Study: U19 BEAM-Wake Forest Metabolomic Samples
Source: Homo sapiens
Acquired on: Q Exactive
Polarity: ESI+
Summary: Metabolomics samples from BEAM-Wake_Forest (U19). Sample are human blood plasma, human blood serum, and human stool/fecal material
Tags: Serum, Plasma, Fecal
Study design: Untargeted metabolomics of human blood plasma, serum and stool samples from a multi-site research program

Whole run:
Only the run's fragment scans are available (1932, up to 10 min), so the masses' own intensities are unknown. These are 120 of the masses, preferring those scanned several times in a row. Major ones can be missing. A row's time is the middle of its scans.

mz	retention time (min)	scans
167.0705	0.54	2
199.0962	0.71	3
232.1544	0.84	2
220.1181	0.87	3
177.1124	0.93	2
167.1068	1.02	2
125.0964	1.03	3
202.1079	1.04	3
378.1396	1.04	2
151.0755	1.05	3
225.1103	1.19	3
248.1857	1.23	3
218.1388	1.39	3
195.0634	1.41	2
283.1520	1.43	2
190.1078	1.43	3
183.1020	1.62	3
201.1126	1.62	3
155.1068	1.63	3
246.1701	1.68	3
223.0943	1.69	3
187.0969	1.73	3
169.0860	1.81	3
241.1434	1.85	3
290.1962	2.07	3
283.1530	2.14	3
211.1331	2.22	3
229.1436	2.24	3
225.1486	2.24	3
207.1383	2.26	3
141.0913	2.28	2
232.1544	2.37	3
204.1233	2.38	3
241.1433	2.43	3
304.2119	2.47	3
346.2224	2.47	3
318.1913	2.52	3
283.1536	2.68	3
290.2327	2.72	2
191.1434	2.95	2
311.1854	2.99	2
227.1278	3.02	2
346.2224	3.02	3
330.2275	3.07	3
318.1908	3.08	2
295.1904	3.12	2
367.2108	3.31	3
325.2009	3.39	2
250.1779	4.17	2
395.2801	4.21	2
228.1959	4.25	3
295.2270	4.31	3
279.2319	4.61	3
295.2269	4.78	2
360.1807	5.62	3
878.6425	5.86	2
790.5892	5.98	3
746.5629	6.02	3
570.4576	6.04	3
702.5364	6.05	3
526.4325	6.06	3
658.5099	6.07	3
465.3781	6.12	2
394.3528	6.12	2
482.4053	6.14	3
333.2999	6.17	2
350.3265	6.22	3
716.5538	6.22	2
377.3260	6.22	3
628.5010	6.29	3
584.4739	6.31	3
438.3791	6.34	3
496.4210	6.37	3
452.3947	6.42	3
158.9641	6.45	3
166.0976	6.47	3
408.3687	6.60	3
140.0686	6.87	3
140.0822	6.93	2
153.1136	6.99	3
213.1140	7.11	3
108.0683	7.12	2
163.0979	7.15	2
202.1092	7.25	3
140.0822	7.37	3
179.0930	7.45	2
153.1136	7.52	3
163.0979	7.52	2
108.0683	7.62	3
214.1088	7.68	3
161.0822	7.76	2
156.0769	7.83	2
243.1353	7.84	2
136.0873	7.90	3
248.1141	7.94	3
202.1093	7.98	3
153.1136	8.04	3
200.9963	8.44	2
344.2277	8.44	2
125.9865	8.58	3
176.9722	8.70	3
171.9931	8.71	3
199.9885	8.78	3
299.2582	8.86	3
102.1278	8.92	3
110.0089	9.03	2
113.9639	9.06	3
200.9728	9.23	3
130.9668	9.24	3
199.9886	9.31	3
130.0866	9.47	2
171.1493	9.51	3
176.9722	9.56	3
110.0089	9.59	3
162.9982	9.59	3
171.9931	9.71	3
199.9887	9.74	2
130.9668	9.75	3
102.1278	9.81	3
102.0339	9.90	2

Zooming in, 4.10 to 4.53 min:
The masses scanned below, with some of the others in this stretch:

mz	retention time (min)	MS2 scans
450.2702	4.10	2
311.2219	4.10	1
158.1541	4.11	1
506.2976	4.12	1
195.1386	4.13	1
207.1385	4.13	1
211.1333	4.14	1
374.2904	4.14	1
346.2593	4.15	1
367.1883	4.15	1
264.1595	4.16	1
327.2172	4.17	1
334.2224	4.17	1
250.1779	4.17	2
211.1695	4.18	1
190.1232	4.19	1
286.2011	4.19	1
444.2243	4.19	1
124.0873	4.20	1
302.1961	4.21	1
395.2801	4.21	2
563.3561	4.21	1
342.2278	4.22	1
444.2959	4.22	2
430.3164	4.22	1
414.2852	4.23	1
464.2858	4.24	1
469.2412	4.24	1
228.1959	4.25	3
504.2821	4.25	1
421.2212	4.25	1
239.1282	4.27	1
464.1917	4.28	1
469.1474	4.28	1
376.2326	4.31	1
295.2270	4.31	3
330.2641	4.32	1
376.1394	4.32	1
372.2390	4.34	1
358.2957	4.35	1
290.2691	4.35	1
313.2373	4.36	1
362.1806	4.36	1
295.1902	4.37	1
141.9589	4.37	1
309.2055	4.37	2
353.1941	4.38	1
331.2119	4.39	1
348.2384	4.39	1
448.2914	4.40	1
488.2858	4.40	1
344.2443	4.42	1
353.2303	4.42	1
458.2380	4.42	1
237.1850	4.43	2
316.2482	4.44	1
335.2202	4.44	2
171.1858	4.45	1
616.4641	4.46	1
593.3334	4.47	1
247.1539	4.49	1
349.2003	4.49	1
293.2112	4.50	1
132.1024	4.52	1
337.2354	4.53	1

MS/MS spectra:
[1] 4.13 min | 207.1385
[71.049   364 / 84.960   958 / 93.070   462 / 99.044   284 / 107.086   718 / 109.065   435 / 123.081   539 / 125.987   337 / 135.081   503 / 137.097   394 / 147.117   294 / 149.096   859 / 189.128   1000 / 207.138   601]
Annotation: Ion formula C13H19O2+; adduct and structure open.
Peaks: 71.049: C4H7O+ (C9H12O lost); 93.070: C7H9+ (C6H10O2 lost); 99.044: C5H7O2+ (C8H12 lost); 107.086: C8H11+ (C5H8O2 lost); 109.065: C7H9O+ (C6H10O lost); 135.081: C9H11O+ (C4H8O lost); 137.097: C9H13O+ (C4H6O lost); 147.117: C11H15+ (C2H4O2 lost); 149.096: C10H13O+ (C3H6O lost); 189.128: C13H17O+ (H2O lost); 207.138: C13H19O2+ precursor

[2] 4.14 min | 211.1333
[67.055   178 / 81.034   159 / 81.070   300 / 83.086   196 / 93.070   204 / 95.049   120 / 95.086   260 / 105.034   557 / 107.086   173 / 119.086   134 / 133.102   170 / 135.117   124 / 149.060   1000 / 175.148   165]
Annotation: Ion formula C12H19O3+; adduct and structure open.
Peaks: 67.055: C5H7+ (C7H12O3 lost); 81.034: C5H5O+ (C7H14O2 lost); 81.070: C6H9+ (C6H10O3 lost); 83.086: C6H11+ (C6H8O3 lost); 93.070: C7H9+ (C5H10O3 lost); 95.049: C6H7O+ (C6H12O2 lost); 95.086: C7H11+ (C5H8O3 lost); 105.034: C7H5O+; 107.086: C8H11+ (C4H8O3 lost); 119.086: C9H11+ (C3H8O3 lost); 133.102: C10H13+ (C2H6O3 lost); 135.117: C10H15+ (C2H4O3 lost); 149.060: C9H9O2+

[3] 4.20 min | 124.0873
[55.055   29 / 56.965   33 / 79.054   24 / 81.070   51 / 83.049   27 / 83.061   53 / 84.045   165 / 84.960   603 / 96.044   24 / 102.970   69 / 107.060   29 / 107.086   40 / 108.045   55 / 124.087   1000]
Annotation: Ion formula probably C6H10N3+. This spectrum alone may not be enough to confirm it.

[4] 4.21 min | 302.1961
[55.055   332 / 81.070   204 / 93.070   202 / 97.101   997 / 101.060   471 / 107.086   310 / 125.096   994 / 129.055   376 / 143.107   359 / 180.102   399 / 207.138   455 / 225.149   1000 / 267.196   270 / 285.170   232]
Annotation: Ion formula C15H28NO5+; adduct and structure open.
Peaks: 55.055: C4H7+; 81.070: C6H9+; 93.070: C7H9+; 97.101: C7H13+; 101.060: C5H9O2+; 107.086: C8H11+ (C7H17NO5 lost); 125.096: C8H13O+ (C7H15NO4 lost); 129.055: C6H9O3+ (C9H19NO2 lost); 143.107: C8H15O2+ (C7H13NO3 lost); 207.138: C13H19O2+; 225.149: C13H21O3+ (C2H7NO2 lost); 285.170: C15H25O5+ (NH3 lost)

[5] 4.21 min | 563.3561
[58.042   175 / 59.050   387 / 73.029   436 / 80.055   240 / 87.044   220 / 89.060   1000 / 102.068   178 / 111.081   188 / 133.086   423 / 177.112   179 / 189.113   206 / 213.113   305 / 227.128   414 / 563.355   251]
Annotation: Low-mass fragments fit 133.086 C6H13O3+, 111.081 C7H11O+, 89.060 C4H9O2+, 87.044 C4H7O2+, 73.029 C3H5O2+, 59.050 C3H7O+. Often a marker: 133.086 (polyethylene glycol unit), 89.060 (polyethylene glycol unit); isomers are possible. Ranked ion formulas (unconfirmed): C32H51O8+, score 0.18. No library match.

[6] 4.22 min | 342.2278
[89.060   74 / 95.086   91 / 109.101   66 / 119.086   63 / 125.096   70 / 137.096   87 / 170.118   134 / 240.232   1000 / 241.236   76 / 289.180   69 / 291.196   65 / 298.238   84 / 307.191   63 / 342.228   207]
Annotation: Ion formula probably C18H32NO5+.
Peaks: 95.086: C7H11+; 109.101: C8H13+; 119.086: C9H11+; 125.096: C8H13O+; 137.096: C9H13O+; 170.118: C9H16NO2+ (C9H16O3 lost); 240.232: C15H30NO+ (C3H2O4 lost); 289.180: C18H25O3+ (2 H2O + NH3 lost); 298.238: C17H32NO3+ (CO2 lost); 307.191: C18H27O4+ (H2O + NH3 lost); 342.228: C18H32NO5+ precursor

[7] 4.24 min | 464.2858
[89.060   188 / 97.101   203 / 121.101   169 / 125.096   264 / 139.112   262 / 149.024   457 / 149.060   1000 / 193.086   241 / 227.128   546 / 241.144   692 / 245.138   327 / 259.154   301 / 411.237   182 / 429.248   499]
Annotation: Ion formula probably C22H42NO9+.
Peaks: 89.060: C4H9O2+; 97.101: C7H13+; 121.101: C9H13+; 125.096: C8H13O+; 139.112: C9H15O+; 149.024: C8H5O3+; 149.060: C9H9O2+; 193.086: C11H13O3+; 227.128: C12H19O4+; 241.144: C13H21O4+; 245.138: C12H21O5+; 259.154: C13H23O5+; 411.237: C22H35O7+ (2 H2O + NH3 lost); 429.248: C22H37O8+ (H2O + NH3 lost)

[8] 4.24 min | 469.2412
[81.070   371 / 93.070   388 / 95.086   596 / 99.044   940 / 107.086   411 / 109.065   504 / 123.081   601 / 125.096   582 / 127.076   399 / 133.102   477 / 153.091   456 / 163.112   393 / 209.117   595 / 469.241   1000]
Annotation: Ion C22H38NaO9+, likely [M+Na]+ of C22H38O9; structure open. This scan alone may not settle the call.
Peaks: 81.070: C6H9+; 93.070: C7H9+; 95.086: C7H11+; 99.044: C5H7O2+; 107.086: C8H11+; 109.065: C7H9O+; 125.096: C8H13O+; 127.076: C7H11O2+; 133.102: C10H13+; 153.091: C9H13O2+; 163.112: C11H15O+; 209.117: C12H17O3+; 469.241: C22H38NaO9+ precursor

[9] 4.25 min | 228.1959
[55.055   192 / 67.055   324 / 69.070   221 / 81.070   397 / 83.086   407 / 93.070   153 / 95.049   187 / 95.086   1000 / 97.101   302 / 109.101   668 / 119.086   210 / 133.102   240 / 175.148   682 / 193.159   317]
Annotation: Ion formula C13H26NO2+; adduct and structure open. Class: Fatty Acyls.
Peaks: 55.055: C4H7+ (C9H19NO2 lost); 67.055: C5H7+ (C8H19NO2 lost); 69.070: C5H9+ (C8H17NO2 lost); 81.070: C6H9+ (C7H17NO2 lost); 83.086: C6H11+ (C7H15NO2 lost); 93.070: C7H9+; 95.049: C6H7O+; 95.086: C7H11+ (C6H15NO2 lost); 97.101: C7H13+ (C6H13NO2 lost); 109.101: C8H13+ (C5H13NO2 lost); 119.086: C9H11+; 133.102: C10H13+; 175.148: C13H19+ (2 H2O + NH3 lost); 193.159: C13H21O+ (H2O + NH3 lost)

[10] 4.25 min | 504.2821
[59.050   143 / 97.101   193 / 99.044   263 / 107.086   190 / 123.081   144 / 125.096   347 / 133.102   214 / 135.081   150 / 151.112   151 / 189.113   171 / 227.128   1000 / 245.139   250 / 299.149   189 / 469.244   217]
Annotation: Low-mass fragments fit 151.112 C10H15O+, 135.081 C9H11O+, 133.102 C10H13+, 125.096 C8H13O+, 107.086 C8H11+, 99.044 C5H7O2+, 97.101 C7H13+, 59.050 C3H7O+. Formula: undetermined. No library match.

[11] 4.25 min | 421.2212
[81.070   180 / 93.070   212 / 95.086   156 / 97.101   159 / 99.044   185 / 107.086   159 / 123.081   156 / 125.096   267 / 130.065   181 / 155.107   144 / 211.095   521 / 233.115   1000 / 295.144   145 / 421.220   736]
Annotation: Ion C21H34NaO7+, likely [M+Na]+ of C21H34O7; structure open.
Peaks: 81.070: C6H9+; 93.070: C7H9+; 95.086: C7H11+; 97.101: C7H13+; 99.044: C5H7O2+; 107.086: C8H11+; 125.096: C8H13O+; 155.107: C9H15O2+; 211.095: C9H16NaO4+; 233.115: C12H18NaO3+ (C9H16O4 lost); 421.220: C21H34NaO7+ precursor

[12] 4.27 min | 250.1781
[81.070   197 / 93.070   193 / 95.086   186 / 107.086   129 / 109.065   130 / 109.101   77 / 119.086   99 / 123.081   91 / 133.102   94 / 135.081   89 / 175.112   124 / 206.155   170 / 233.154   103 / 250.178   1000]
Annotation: [M+Na]+ of C13H25NO2; a weak lead is 13-aminotridec-8-enoic acid, NCCCCC=CCCCCCCC(=O)O or something close to it. Class: Fatty Acyls. Another ion of the same compound would help confirm this.
Peaks: 81.070: C6H9+ (C7H16NNaO2 lost); 93.070: C7H9+; 95.086: C7H11+ (C6H14NNaO2 lost); 107.086: C8H11+; 109.065: C7H9O+; 109.101: C8H13+ (C5H12NNaO2 lost); 119.086: C9H11+; 133.102: C10H13+; 135.081: C9H11O+; 250.178: C13H25NNaO2+ precursor

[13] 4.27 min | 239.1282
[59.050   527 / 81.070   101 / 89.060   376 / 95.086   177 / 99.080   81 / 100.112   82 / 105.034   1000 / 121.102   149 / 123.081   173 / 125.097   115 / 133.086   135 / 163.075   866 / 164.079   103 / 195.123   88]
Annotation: Ion C13H19O4+, likely [M+H]+ of C13H18O4; structure open. Class: Benzene and substituted derivatives.
Peaks: 59.050: C3H7O+ (C10H12O3 lost); 81.070: C6H9+ (C7H10O4 lost); 89.060: C4H9O2+ (C9H10O2 lost); 95.086: C7H11+ (C6H8O4 lost); 99.080: C6H11O+ (C7H8O3 lost); 105.034: C7H5O+ (C6H14O3 lost); 121.102: C9H13+ (C4H6O4 lost); 125.097: C8H13O+ (C5H6O3 lost); 133.086: C6H13O3+ (C7H6O lost); 163.075: C10H11O2+ (C3H8O2 lost)

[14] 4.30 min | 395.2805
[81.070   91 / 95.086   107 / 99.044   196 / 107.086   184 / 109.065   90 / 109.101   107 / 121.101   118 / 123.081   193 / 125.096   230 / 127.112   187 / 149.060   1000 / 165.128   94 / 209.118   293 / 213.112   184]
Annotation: Ion formula C23H39O5+; adduct and structure open. Another ion of the same compound would help confirm this.
Peaks: 81.070: C6H9+; 95.086: C7H11+; 99.044: C5H7O2+; 107.086: C8H11+; 109.065: C7H9O+; 109.101: C8H13+; 121.101: C9H13+; 125.096: C8H13O+; 127.112: C8H15O+; 149.060: C9H9O2+; 165.128: C11H17O+; 209.118: C12H17O3+ (C11H22O2 lost); 213.112: C11H17O4+ (C12H22O lost)

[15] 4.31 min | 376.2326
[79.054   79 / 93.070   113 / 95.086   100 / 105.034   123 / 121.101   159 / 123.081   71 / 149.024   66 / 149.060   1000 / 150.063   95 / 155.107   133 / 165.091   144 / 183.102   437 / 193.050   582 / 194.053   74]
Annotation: Ion formula probably C18H34NO7+. This scan alone may not settle the call.
Peaks: 79.054: C6H7+; 93.070: C7H9+; 95.086: C7H11+; 105.034: C7H5O+; 121.101: C9H13+; 149.024: C8H5O3+; 149.060: C9H9O2+; 155.107: C9H15O2+; 165.091: C10H13O2+; 183.102: C10H15O3+ (C8H19NO4 lost); 193.050: C10H9O4+

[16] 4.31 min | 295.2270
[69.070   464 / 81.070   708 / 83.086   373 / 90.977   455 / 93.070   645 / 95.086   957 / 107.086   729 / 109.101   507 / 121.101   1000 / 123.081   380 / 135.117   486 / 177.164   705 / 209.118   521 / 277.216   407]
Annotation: Ion formula C18H31O3+; adduct and structure open.
Peaks: 69.070: C5H9+; 81.070: C6H9+; 83.086: C6H11+; 93.070: C7H9+; 95.086: C7H11+; 107.086: C8H11+ (C10H20O3 lost); 109.101: C8H13+ (C10H18O3 lost); 121.101: C9H13+ (C9H18O3 lost); 135.117: C10H15+ (C8H16O3 lost); 177.164: C13H21+ (C5H10O3 lost); 209.118: C12H17O3+ (C6H14 lost); 277.216: C18H29O2+ (H2O lost)

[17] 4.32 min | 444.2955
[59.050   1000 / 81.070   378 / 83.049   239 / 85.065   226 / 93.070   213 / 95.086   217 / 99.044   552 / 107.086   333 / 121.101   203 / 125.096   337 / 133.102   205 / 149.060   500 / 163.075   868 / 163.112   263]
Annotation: Ion formula probably C23H42NO7+.
Peaks: 59.050: C3H7O+; 81.070: C6H9+; 83.049: C5H7O+; 85.065: C5H9O+; 93.070: C7H9+; 95.086: C7H11+; 99.044: C5H7O2+; 107.086: C8H11+; 121.101: C9H13+; 125.096: C8H13O+; 133.102: C10H13+; 149.060: C9H9O2+; 163.075: C10H11O2+; 163.112: C11H15O+

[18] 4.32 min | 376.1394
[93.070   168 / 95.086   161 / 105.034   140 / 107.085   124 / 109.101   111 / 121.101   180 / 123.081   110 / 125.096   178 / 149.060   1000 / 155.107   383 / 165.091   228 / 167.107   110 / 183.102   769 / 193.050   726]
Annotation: Ion formula C19H22NO7+; adduct and structure open. Class: Benzene and substituted derivatives.
Peaks: 93.070: C7H9+; 95.086: C7H11+; 105.034: C7H5O+; 107.085: C8H11+; 109.101: C8H13+; 121.101: C9H13+; 125.096: C8H13O+; 149.060: C9H9O2+; 155.107: C9H15O2+; 165.091: C10H13O2+; 167.107: C10H15O2+; 183.102: C10H15O3+ (C9H7NO4 lost); 193.050: C10H9O4+ (C9H13NO3 lost)

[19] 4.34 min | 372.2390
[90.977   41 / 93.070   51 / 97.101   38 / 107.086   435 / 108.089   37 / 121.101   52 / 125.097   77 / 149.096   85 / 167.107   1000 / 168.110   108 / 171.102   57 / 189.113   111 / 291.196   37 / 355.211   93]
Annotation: Ion C19H34NO6+, likely [M+NH4]+ of C19H30O6; structure open.
Peaks: 93.070: C7H9+; 107.086: C8H11+; 121.101: C9H13+; 125.097: C8H13O+; 149.096: C10H13O+; 167.107: C10H15O2+; 171.102: C9H15O3+; 189.113: C9H17O4+ (C10H17NO2 lost); 355.211: C19H31O6+ (NH3 lost)

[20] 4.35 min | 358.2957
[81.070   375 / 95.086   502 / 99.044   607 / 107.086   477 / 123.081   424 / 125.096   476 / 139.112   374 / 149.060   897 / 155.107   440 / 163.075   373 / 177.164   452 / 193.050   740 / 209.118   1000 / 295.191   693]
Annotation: Ion formula C20H40NO4+; adduct and structure open. This scan alone may not settle the call.
Peaks: 81.070: C6H9+; 95.086: C7H11+; 99.044: C5H7O2+; 107.086: C8H11+; 125.096: C8H13O+; 139.112: C9H15O+; 149.060: C9H9O2+; 155.107: C9H15O2+; 163.075: C10H11O2+; 177.164: C13H21+

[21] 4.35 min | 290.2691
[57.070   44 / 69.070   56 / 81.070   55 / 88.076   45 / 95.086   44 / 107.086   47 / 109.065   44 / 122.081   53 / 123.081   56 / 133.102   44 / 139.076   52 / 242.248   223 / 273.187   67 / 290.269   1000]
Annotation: Ion formula C16H36NO3+; adduct and structure open. This scan alone may not settle the call.
Peaks: 57.070: C4H9+; 69.070: C5H9+; 81.070: C6H9+; 88.076: C4H10NO+; 95.086: C7H11+; 107.086: C8H11+; 109.065: C7H9O+; 122.081: C4H12NO3+ (C12H24 lost); 133.102: C10H13+; 242.248: C15H32NO+ (CH4O2 lost); 290.269: C16H36NO3+ precursor

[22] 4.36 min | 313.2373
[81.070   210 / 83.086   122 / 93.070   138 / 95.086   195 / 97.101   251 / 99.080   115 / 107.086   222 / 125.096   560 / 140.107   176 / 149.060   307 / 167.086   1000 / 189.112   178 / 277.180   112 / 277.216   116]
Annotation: Ion formula C18H33O4+; adduct and structure open.
Peaks: 81.070: C6H9+; 83.086: C6H11+; 93.070: C7H9+; 95.086: C7H11+; 97.101: C7H13+; 99.080: C6H11O+; 107.086: C8H11+; 125.096: C8H13O+ (C10H20O3 lost); 149.060: C9H9O2+; 189.112: C9H17O4+ (C9H16 lost); 277.216: C18H29O2+ (2 H2O lost)

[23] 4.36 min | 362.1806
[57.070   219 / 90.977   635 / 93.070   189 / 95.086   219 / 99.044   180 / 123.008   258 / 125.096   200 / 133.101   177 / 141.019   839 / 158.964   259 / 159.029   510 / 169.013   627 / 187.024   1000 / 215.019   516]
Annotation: Low-mass fragments fit 159.029 C6H7O5+, 141.019 C6H5O4+, 133.101 C10H13+, 125.096 C8H13O+, 99.044 C5H7O2+, 95.086 C7H11+, 93.070 C7H9+, 57.070 C4H9+. Formula: undetermined. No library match.

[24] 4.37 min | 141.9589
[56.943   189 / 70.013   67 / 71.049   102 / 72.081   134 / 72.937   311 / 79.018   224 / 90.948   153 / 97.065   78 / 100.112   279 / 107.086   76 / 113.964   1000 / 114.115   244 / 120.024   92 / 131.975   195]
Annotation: Reads as iron adduct ion (FeC3H4NO2+).

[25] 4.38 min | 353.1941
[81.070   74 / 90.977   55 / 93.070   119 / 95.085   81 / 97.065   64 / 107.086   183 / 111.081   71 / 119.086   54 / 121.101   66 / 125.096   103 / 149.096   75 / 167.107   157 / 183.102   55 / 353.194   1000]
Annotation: Ion formula probably C17H30NaO6+. Another ion of the same compound would help confirm this.
Peaks: 81.070: C6H9+; 93.070: C7H9+; 95.085: C7H11+; 97.065: C6H9O+; 107.086: C8H11+; 111.081: C7H11O+; 119.086: C9H11+; 121.101: C9H13+; 125.096: C8H13O+; 149.096: C10H13O+; 167.107: C10H15O2+ (C7H15NaO4 lost); 183.102: C10H15O3+ (C7H15NaO3 lost); 353.194: C17H30NaO6+ precursor

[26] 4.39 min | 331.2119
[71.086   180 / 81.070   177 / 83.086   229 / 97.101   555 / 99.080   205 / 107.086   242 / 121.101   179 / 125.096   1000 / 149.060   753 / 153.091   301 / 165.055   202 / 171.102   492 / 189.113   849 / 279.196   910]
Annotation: Ion C17H31O6+, likely [M+H]+ of C17H30O6; structure open.
Peaks: 71.086: C5H11+; 81.070: C6H9+; 83.086: C6H11+; 97.101: C7H13+; 99.080: C6H11O+; 107.086: C8H11+; 121.101: C9H13+; 125.096: C8H13O+; 149.060: C9H9O2+; 153.091: C9H13O2+ (C8H18O4 lost); 165.055: C9H9O3+; 171.102: C9H15O3+ (C8H16O3 lost); 189.113: C9H17O4+ (C8H14O2 lost)

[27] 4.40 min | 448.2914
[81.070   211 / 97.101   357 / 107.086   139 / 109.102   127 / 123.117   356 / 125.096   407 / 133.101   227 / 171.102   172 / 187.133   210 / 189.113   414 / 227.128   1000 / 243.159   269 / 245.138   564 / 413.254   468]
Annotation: Ion formula probably C22H42NO8+.
Peaks: 81.070: C6H9+; 97.101: C7H13+; 107.086: C8H11+; 109.102: C8H13+; 123.117: C9H15+; 125.096: C8H13O+; 133.101: C10H13+; 171.102: C9H15O3+; 187.133: C10H19O3+; 189.113: C9H17O4+; 227.128: C12H19O4+; 243.159: C13H23O4+; 245.138: C12H21O5+; 413.254: C22H37O7+ (H2O + NH3 lost)

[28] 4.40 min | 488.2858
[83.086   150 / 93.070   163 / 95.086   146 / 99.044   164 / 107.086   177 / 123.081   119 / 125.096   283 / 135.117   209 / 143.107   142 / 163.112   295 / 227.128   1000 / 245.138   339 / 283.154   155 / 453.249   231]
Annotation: Losses from the precursor: H2O + NH3 to 453.249. Ranked ion formulas (unconfirmed): C24H42NO9+, score 0.88. Top candidate: [M+NH4]+ of C24H38O9. Assuming C24H42NO9+: fragment formulas: 453.249 C24H37O8+, 283.154 C15H23O5+, 245.138 C12H21O5+, 227.128 C12H19O4+, 163.112 C11H15O+, 143.107 C8H15O2+, 135.117 C10H15+, 125.096 C8H13O+, 107.086 C8H11+, 99.044 C5H7O2+, 95.086 C7H11+, 93.070 C7H9+, 83.086 C6H11+. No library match.

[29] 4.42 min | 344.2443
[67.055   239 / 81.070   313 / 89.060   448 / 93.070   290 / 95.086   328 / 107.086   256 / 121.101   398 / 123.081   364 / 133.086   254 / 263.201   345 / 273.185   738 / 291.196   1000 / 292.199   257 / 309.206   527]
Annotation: Ion C18H34NO5+, likely [M+NH4]+ of C18H30O5; structure open.
Peaks: 67.055: C5H7+; 81.070: C6H9+; 93.070: C7H9+; 95.086: C7H11+; 107.086: C8H11+; 121.101: C9H13+; 263.201: C17H27O2+; 273.185: C18H25O2+; 291.196: C18H27O3+ (2 H2O + NH3 lost); 309.206: C18H29O4+ (H2O + NH3 lost)

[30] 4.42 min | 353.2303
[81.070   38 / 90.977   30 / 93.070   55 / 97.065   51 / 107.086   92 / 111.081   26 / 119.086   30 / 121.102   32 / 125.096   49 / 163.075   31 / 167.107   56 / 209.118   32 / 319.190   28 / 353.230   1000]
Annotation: A weak lead: FA 18:1;O3, C18H34O5, [M+Na]+. This scan alone may not settle the call.
Peaks: 81.070: C6H9+; 93.070: C7H9+; 97.065: C6H9O+; 107.086: C8H11+; 111.081: C7H11O+; 119.086: C9H11+; 121.102: C9H13+; 125.096: C8H13O+; 163.075: C10H11O2+; 167.107: C10H15O2+; 353.230: C18H34NaO5+ precursor

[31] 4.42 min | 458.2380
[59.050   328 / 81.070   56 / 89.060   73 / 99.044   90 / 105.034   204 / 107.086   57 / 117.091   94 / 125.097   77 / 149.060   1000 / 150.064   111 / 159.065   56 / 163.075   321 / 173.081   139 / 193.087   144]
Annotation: Ion C22H36NO9+, likely [M+NH4]+ of C22H32O9; structure open. Class: Benzene and substituted derivatives.
Peaks: 59.050: C3H7O+; 81.070: C6H9+; 89.060: C4H9O2+; 99.044: C5H7O2+; 105.034: C7H5O+; 107.086: C8H11+; 117.091: C6H13O2+; 125.097: C8H13O+; 149.060: C9H9O2+; 159.065: C7H11O4+; 163.075: C10H11O2+; 173.081: C8H13O4+; 193.087: C11H13O3+

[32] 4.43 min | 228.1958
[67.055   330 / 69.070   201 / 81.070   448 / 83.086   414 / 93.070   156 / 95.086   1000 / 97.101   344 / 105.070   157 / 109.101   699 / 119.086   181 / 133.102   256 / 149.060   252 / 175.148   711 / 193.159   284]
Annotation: Comes out with scan 12, and together they fit one molecule, C13H25NO2, as [M+Na]+ there and [M+H]+ here. The ion is then C13H26NO2+.
Peaks: 67.055: C5H7+ (C8H19NO2 lost); 69.070: C5H9+ (C8H17NO2 lost); 81.070: C6H9+ (C7H17NO2 lost); 83.086: C6H11+ (C7H15NO2 lost); 93.070: C7H9+; 95.086: C7H11+ (C6H15NO2 lost); 97.101: C7H13+ (C6H13NO2 lost); 105.070: C8H9+; 109.101: C8H13+ (C5H13NO2 lost); 119.086: C9H11+; 133.102: C10H13+; 175.148: C13H19+ (2 H2O + NH3 lost); 193.159: C13H21O+ (H2O + NH3 lost)

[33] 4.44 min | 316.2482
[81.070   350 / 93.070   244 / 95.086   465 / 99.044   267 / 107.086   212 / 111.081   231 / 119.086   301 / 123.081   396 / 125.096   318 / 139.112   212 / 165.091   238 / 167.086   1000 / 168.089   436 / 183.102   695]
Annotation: Ion C17H34NO4+, likely [M+NH4]+ of C17H30O4; structure open.
Peaks: 81.070: C6H9+; 93.070: C7H9+; 95.086: C7H11+; 99.044: C5H7O2+; 107.086: C8H11+; 111.081: C7H11O+; 119.086: C9H11+; 125.096: C8H13O+ (C9H21NO3 lost); 139.112: C9H15O+ (C8H19NO3 lost); 165.091: C10H13O2+

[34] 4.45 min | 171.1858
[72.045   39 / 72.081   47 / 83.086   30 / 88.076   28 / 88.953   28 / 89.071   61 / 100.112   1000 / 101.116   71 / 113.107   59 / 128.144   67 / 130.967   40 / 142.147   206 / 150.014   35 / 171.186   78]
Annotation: Ion C10H23N2+, likely [M+H]+ of C10H22N2; structure open.
Structure candidates for C10H22N2 [M+H]+, most likely first: N,N,N',N'-tetraethylethene-1,2-diamine, CCN(C=CN(CC)CC)CC: 17%; something else: 83%
Peaks: 72.081: C4H10N+ (C6H13N lost); 100.112: C6H14N+ (C4H9N lost); 113.107: C6H13N2+ (C4H10 lost); 128.144: C8H18N+ (C2H5N lost); 171.186: C10H23N2+ precursor

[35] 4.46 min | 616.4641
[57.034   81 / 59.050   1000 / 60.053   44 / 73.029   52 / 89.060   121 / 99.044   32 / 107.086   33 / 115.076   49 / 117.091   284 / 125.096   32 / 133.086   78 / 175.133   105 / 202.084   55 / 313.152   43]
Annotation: [M+NH4]+ of C30H62O11, probably PPG (10), CC(O)COC(C)COC(C)COC(C)COC(C)COC(C)COC(C)COC(C)COC(C)COC(C)CO. Class: Organooxygen compounds.
Structure candidates for C30H62O11 [M+NH4]+, most likely first: PPG (10), CC(O)COC(C)COC(C)COC(C)COC(C)COC(C)COC(C)COC(C)COC(C)COC(C)CO: 77%; CC(O)COC(C)COC(C)COC(C)COC(C)COCC(C)OCC(C)OCC(C)OCC(C)OCC(C)O: 6%; something else: 17%
Peaks: 57.034: C3H5O+; 59.050: C3H7O+; 73.029: C3H5O2+; 89.060: C4H9O2+ from *COC(C)CO; 115.076: C6H11O2+; 117.091: C6H13O2+; 133.086: C6H13O3+; 175.133: C9H19O3+

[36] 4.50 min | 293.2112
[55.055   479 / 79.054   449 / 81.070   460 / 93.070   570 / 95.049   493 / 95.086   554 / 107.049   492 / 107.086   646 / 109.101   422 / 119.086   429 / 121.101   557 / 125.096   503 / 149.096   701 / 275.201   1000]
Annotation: Ion formula C18H29O3+; adduct and structure open. Class: Fatty Acyls.
Peaks: 55.055: C4H7+; 79.054: C6H7+; 81.070: C6H9+; 93.070: C7H9+; 95.049: C6H7O+ (C12H22O2 lost); 95.086: C7H11+ (C11H18O3 lost); 107.049: C7H7O+ (C11H22O2 lost); 107.086: C8H11+ (C10H18O3 lost); 109.101: C8H13+ (C10H16O3 lost); 119.086: C9H11+ (C9H18O3 lost); 121.101: C9H13+ (C9H16O3 lost); 125.096: C8H13O+ (C10H16O2 lost); 149.096: C10H13O+ (C8H16O2 lost); 275.201: C18H27O2+ (H2O lost)

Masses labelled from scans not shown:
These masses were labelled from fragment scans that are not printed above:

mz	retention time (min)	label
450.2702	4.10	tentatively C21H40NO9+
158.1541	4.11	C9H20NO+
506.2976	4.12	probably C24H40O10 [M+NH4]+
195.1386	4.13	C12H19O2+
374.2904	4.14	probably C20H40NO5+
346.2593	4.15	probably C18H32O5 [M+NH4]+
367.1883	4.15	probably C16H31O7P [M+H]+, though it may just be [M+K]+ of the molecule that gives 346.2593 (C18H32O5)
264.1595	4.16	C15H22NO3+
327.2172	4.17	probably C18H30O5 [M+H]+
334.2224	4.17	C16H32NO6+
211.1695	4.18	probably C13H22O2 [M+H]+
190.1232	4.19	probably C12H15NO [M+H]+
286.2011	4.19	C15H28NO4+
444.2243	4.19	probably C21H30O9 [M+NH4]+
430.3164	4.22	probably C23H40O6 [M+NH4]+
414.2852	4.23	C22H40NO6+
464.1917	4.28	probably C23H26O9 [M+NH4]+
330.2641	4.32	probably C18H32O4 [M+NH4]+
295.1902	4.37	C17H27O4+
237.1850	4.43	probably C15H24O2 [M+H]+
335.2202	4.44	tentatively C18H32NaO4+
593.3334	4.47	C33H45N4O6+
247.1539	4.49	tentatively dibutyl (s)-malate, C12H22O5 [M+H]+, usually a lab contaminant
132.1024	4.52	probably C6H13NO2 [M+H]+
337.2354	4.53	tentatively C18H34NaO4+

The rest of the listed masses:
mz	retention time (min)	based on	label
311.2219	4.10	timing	probably [M+H-H2O]+ of the molecule that gives 346.2593 (C18H32O5)
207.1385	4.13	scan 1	C13H19O2+
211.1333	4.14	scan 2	C12H19O3+
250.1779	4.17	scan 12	tentatively 13-aminotridec-8-enoic acid or an isomer, C13H25NO2 [M+Na]+
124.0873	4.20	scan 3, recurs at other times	tentatively C6H10N3+ (perhaps background, or a peak's tail)
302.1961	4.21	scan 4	C15H28NO5+
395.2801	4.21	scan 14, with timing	probably [M+H-H2O]+ of the molecule that gives 430.3164 (C23H40O6)
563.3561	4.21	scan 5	unknown
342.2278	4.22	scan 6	tentatively C18H32NO5+
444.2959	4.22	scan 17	tentatively C23H42NO7+
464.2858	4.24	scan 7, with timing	probably [M+NH4]+ of the molecule that gives 469.2412 (C22H38O9)
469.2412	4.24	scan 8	probably C22H38O9 [M+Na]+
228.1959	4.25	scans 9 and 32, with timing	probably [M+H]+ of the molecule that gives 250.1779 (tentatively 13-aminotridec-8-enoic acid or an isomer)
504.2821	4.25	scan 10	unknown
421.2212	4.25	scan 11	probably C21H34O7 [M+Na]+
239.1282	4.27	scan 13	probably C13H18O4 [M+H]+
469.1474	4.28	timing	probably [M+Na]+ of the molecule that gives 464.1917 (C23H26O9)
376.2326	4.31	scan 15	tentatively C18H34NO7+
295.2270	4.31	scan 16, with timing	probably [M+H-H2O]+ of the molecule that gives 330.2641 (C18H32O4)
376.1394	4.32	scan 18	C19H22NO7+
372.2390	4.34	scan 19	probably C19H30O6 [M+NH4]+
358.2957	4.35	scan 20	probably C20H40NO4+
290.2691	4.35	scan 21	probably C16H36NO3+
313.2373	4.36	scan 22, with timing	probably [M+H]+ of the molecule that gives 330.2641 (C18H32O4)
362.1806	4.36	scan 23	unknown
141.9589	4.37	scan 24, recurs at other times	probably an iron adduct ion (perhaps background, or a peak's tail)
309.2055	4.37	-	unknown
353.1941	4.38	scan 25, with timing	probably [M+Na]+ of the molecule that gives 331.2119 (C17H30O6)
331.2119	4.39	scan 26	probably C17H30O6 [M+H]+
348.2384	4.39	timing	probably [M+NH4]+ of the molecule that gives 331.2119 (C17H30O6)
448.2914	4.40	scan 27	tentatively C22H42NO8+
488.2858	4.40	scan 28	unknown
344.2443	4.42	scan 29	probably C18H30O5 [M+NH4]+
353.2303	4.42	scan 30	tentatively FA 18:1;O3, C18H34O5 [M+Na]+
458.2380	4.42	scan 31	probably C22H32O9 [M+NH4]+
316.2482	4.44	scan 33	probably C17H30O4 [M+NH4]+
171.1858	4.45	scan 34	probably C10H22N2 [M+H]+
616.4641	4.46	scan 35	likely PPG (10), C30H62O11 [M+NH4]+, usually a lab contaminant
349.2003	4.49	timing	probably [M+Na]+ of the molecule that gives 344.2443 (C18H30O5)
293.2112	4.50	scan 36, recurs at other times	C18H29O3+ (perhaps background, or a peak's tail)

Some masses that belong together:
- At 4.15 min, 2 masses probably come from one molecule, C18H32O5: 346.2593 [M+NH4]+ and 311.2219 [M+H-H2O]+.
- At 4.17 min, 2 masses probably come from one molecule, tentatively 13-aminotridec-8-enoic acid or an isomer (C13H25NO2): 250.1779 [M+Na]+ and 228.1959 [M+H]+.
- At 4.22 min, 2 masses probably come from one molecule, C23H40O6: 430.3164 [M+NH4]+ and 395.2801 [M+H-H2O]+.
- At 4.24 min, 2 masses probably come from one molecule, C22H38O9: 469.2412 [M+Na]+ and 464.2858 [M+NH4]+.
- At 4.28 min, 2 masses probably come from one molecule, C23H26O9: 464.1917 [M+NH4]+ and 469.1474 [M+Na]+.
- At 4.32 min, 3 masses probably come from one molecule, C18H32O4: 330.2641 [M+NH4]+, 313.2373 [M+H]+ and 295.2270 [M+H-H2O]+.
- At 4.39 min, 3 masses probably come from one molecule, C17H30O6: 331.2119 [M+H]+, 353.1941 [M+Na]+ and 348.2384 [M+NH4]+.
- At 4.42 min, 2 masses probably come from one molecule, C18H30O5: 344.2443 [M+NH4]+ and 349.2003 [M+Na]+.